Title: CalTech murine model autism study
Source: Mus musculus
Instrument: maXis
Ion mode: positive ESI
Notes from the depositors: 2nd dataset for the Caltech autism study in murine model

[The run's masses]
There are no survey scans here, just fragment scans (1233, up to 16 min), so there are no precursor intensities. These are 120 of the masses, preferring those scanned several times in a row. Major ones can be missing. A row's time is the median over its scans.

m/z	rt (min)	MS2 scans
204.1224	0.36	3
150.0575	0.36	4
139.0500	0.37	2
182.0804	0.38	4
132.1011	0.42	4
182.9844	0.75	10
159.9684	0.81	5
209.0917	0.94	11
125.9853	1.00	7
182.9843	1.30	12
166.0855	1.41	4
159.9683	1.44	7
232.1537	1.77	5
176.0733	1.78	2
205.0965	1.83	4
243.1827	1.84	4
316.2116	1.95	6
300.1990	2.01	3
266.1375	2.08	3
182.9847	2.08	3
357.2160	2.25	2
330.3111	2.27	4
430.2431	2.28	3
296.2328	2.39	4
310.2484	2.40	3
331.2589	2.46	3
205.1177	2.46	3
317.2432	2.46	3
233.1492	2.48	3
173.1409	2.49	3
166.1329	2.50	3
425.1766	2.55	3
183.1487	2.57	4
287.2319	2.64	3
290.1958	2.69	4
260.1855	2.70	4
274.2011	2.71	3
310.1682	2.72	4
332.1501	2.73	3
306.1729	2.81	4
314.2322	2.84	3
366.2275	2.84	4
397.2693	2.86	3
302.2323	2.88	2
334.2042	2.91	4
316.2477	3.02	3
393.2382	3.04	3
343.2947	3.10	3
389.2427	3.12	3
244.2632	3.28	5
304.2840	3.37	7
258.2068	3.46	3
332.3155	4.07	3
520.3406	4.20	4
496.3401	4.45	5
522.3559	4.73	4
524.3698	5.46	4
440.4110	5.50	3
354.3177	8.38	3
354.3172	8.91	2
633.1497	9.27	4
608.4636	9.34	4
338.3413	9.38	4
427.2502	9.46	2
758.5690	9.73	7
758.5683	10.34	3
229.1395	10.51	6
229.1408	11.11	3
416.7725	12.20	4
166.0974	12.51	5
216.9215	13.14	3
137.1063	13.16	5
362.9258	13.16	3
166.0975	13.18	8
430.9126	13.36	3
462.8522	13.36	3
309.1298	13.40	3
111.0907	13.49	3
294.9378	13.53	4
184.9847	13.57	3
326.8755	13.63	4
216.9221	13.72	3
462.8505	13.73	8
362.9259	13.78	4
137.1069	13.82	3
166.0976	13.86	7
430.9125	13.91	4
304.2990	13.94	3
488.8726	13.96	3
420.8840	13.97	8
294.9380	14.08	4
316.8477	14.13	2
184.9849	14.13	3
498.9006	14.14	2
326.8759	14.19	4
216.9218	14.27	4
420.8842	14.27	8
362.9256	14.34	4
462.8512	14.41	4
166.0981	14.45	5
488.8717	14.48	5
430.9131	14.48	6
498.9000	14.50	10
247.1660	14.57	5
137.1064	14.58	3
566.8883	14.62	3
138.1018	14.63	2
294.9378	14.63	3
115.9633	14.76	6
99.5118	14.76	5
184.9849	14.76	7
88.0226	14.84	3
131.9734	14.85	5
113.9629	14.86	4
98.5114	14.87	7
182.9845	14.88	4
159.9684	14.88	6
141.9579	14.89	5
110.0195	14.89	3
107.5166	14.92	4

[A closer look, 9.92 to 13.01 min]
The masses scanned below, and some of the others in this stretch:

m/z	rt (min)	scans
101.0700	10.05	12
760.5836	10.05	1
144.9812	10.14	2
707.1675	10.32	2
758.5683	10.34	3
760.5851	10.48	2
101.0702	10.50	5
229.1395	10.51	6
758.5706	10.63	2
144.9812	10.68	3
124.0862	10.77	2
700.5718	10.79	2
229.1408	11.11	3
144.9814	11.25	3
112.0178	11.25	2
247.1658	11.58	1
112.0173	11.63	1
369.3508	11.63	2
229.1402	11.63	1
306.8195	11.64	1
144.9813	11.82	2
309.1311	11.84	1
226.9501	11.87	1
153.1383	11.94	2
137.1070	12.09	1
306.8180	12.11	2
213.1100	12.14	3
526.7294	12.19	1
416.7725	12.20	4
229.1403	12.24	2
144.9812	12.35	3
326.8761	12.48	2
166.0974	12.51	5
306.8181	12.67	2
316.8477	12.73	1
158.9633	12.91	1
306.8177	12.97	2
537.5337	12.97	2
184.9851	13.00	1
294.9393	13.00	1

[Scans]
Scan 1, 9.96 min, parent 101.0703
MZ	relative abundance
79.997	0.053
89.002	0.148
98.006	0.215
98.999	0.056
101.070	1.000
Ion formula probably C4H9N2O+. A better scan would help confirm this.

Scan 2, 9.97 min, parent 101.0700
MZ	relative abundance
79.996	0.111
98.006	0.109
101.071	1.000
Ion formula probably C4H9N2O+. A better scan would help confirm this.

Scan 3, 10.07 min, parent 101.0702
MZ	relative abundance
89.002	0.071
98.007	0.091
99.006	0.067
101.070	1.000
Ion formula probably C4H9N2O+. A better scan would help confirm this.

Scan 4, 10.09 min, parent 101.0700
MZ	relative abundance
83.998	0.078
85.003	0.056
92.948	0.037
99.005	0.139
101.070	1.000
Ion formula probably C4H9N2O+. A better scan would help confirm this.

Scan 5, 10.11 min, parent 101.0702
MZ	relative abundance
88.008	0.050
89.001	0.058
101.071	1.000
Ion formula probably C4H9N2O+.

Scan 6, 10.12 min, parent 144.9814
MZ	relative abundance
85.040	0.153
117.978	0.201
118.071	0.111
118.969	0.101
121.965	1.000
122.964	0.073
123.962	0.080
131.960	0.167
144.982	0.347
Likely inorganic or metal-containing ion.

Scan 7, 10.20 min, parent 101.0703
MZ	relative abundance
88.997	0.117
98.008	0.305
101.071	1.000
Ion formula probably C4H9N2O+. A better scan would help confirm this.

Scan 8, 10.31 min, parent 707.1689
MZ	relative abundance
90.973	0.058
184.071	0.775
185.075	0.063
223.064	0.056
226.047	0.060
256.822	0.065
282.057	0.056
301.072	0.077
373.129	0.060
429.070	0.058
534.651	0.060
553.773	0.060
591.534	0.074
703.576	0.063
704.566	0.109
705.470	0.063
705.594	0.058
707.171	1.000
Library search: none. No confident formula.

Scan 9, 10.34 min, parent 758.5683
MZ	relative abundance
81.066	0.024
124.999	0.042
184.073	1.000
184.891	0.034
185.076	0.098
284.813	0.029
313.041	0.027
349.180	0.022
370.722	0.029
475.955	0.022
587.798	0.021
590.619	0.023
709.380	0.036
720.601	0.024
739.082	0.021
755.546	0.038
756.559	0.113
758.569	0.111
Lipid: PC 34:2 (C42H80NO8P, [M+H]+).
Assigned peaks: 124.999: C2H6O4P+; 184.073: C5H15NO4P+; 758.569: C42H81NO8P+ (precursor)

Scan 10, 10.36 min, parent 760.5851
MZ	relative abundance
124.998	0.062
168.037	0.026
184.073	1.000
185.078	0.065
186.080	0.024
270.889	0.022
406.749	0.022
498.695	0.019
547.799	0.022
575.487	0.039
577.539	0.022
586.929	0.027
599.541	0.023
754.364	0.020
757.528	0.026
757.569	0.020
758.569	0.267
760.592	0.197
PC 34:1, C42H82NO8P, [M+H]+; phosphatidylcholine by its class-specific fragments.
Assigned peaks: 184.073: C5H15NO4P+; 760.592: C42H83NO8P+ (precursor)

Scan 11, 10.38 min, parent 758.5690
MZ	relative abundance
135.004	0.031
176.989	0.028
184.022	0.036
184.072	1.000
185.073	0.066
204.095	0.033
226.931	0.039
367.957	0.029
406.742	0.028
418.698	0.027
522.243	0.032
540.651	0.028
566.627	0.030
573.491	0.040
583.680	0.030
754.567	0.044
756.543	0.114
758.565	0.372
PC 34:2, C42H80NO8P, [M+H]+; phosphatidylcholine by its class-specific fragments. Only the total of carbons and double bonds is known.
Assigned peaks: 184.072: C5H15NO4P+; 758.565: C42H81NO8P+ (precursor)

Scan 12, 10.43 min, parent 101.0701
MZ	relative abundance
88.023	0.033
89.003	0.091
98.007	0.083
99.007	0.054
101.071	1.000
Ion formula probably C4H9N2O+. A better scan would help confirm this.

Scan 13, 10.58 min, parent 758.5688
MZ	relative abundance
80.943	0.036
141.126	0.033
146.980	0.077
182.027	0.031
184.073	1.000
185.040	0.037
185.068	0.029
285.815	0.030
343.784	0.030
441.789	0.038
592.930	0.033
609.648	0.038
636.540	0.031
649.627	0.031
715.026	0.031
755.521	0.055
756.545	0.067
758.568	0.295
Ion C42H81NO8P+, likely [M+H]+ of C42H80NO8P; structure open. Likely class: Glycerophospholipids.
Assigned peaks: 184.073: C5H15NO4P+; 758.568: C42H81NO8P+ (precursor)

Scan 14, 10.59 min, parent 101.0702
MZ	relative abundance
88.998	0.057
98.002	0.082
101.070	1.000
Ion formula probably C4H9N2O+. A better scan would help confirm this.

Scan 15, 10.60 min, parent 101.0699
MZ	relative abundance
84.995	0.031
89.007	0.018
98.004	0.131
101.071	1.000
Ion formula probably C4H9N2O+. A better scan would help confirm this.

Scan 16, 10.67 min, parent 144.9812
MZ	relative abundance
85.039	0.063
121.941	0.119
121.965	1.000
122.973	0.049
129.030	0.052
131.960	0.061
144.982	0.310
Likely inorganic or metal-containing ion.

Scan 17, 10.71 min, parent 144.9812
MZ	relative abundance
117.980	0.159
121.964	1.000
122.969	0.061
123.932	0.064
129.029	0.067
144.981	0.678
Ion formula probably C2H7ClO3P+. Some main peaks are unassigned, so the spectrum may be mixed.

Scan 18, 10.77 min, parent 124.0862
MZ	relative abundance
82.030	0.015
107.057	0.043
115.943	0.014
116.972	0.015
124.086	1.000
Ion formula probably C6H10N3+.

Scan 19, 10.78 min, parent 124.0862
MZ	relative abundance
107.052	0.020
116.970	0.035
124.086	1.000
The ion is C6H10N3+. A better scan would help confirm this.

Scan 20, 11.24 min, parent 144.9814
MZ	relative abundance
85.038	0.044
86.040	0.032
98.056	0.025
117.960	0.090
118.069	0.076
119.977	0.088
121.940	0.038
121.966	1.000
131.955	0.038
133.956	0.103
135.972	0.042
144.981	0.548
Ion formula probably C2H7ClO3P+. A better scan would help confirm this. Some main peaks are unassigned, so the spectrum may be mixed.

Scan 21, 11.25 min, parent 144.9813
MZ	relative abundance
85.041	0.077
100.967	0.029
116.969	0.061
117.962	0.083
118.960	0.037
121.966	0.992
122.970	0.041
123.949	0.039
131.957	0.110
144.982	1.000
Ion formula probably C2H7ClO3P+. A better scan would help confirm this. Some main peaks are unassigned, so the spectrum may be mixed.

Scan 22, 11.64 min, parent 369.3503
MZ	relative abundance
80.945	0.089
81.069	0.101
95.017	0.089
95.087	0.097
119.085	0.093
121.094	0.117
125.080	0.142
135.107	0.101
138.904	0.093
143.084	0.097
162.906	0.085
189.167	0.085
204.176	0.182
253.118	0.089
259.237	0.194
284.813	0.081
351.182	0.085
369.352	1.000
The ion is C27H45+. A better scan would help confirm this.

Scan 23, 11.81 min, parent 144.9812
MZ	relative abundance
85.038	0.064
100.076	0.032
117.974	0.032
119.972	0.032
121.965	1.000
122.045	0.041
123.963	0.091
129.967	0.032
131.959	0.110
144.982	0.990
Likely inorganic or metal-containing ion.

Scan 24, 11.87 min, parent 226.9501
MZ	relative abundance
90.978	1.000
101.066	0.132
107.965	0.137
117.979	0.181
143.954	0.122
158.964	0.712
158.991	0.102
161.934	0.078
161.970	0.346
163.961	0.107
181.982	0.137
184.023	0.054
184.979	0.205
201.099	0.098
Likely salt cluster ion.

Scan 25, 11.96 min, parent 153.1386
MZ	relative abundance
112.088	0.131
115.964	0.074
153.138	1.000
Ion formula probably C9H17N2+. A better scan would help confirm this.

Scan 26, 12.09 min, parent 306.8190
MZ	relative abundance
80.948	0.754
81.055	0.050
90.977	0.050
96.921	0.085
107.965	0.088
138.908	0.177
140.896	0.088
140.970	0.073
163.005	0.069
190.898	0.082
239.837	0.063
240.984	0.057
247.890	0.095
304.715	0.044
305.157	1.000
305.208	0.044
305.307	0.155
Likely inorganic or metal-containing ion.

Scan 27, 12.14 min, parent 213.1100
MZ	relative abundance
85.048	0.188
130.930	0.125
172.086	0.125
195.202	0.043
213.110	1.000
Ion formula probably C10H14N4Na+. A better scan would help confirm this.
Structure candidates for C10H14N4 [M+Na]+, most likely first: 6-pyrrolidin-1-ylpyridine-3-carboximidamide, N=C(N)c1ccc(N2CCCC2)nc1 0.29; none of these 0.71
Assigned peaks: 172.086: C10H10N3+; 213.110: C10H14N4Na+ (precursor)

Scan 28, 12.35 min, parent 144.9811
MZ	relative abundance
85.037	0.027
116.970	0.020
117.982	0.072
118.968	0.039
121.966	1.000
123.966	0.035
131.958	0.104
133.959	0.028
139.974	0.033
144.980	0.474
Likely inorganic or metal-containing ion.

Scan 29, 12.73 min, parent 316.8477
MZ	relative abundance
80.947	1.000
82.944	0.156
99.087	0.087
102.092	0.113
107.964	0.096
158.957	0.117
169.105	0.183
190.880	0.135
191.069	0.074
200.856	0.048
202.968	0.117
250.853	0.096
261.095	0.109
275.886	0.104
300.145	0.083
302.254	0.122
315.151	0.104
Likely inorganic or metal-containing ion. A better scan would help confirm this.

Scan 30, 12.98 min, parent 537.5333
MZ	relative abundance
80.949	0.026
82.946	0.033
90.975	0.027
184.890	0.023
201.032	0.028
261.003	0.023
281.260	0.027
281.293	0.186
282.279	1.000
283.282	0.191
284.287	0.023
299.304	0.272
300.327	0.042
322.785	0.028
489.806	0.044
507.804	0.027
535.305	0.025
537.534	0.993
Ion C34H69N2O2+, likely [M+H]+ of C34H68N2O2; structure open. Likely class: Fatty Acyls.
Structure candidates for C34H68N2O2 [M+H]+, most likely first: N-[2-(hexadecanoylamino)ethyl]hexadecanamide, CCCCCCCCCCCCCCCC(=O)NCCNC(=O)CCCCCCCCCCCCCCC 0.46; none of these 0.54
Assigned peaks: 281.293: C18H37N2+; 282.279: C18H36NO+; 299.304: C18H39N2O+; 300.327: C19H42NO+; 537.534: C34H69N2O2+ (precursor)

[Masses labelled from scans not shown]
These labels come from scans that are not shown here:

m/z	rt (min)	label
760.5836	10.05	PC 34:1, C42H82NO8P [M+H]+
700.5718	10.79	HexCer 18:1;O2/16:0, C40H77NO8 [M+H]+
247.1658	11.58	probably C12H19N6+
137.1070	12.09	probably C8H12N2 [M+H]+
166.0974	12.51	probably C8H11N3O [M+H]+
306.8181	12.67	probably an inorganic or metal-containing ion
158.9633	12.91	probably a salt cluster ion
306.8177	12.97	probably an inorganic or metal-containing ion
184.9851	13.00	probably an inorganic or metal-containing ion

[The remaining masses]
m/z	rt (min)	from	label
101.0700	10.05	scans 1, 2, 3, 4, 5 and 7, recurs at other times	tentatively C4H9N2O+ (perhaps background, or a peak's tail)
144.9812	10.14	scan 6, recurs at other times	probably an inorganic or metal-containing ion (perhaps background, or a peak's tail)
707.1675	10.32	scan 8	unknown
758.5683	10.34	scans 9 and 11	PC 34:2, C42H80NO8P [M+H]+
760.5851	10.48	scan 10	PC 34:1, C42H82NO8P [M+H]+
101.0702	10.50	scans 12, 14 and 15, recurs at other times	tentatively C4H9N2O+ (perhaps background, or a peak's tail)
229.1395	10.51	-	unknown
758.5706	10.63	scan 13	probably C42H80NO8P [M+H]+
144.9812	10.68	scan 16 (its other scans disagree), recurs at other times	probably an inorganic or metal-containing ion (perhaps background, or a peak's tail)
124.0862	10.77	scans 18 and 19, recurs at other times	tentatively C6H10N3+ (perhaps background, or a peak's tail)
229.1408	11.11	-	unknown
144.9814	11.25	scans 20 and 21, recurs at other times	tentatively C2H7ClO3P+ (the spectrum may be mixed) (perhaps background, or a peak's tail)
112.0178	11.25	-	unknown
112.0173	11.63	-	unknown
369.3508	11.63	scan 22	probably C27H45+
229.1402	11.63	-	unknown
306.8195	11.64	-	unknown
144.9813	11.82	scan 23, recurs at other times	probably an inorganic or metal-containing ion (perhaps background, or a peak's tail)
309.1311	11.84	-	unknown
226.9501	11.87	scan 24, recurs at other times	probably a salt cluster ion (perhaps background, or a peak's tail)
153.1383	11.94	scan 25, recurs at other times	tentatively C9H17N2+ (perhaps background, or a peak's tail)
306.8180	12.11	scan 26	probably an inorganic or metal-containing ion
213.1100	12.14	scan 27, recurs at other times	tentatively C10H14N4Na+ (perhaps background, or a peak's tail)
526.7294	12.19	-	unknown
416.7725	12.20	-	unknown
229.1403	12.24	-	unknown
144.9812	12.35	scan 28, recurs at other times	probably an inorganic or metal-containing ion (perhaps background, or a peak's tail)
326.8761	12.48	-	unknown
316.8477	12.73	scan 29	probably an inorganic or metal-containing ion
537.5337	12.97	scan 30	probably C34H68N2O2 [M+H]+
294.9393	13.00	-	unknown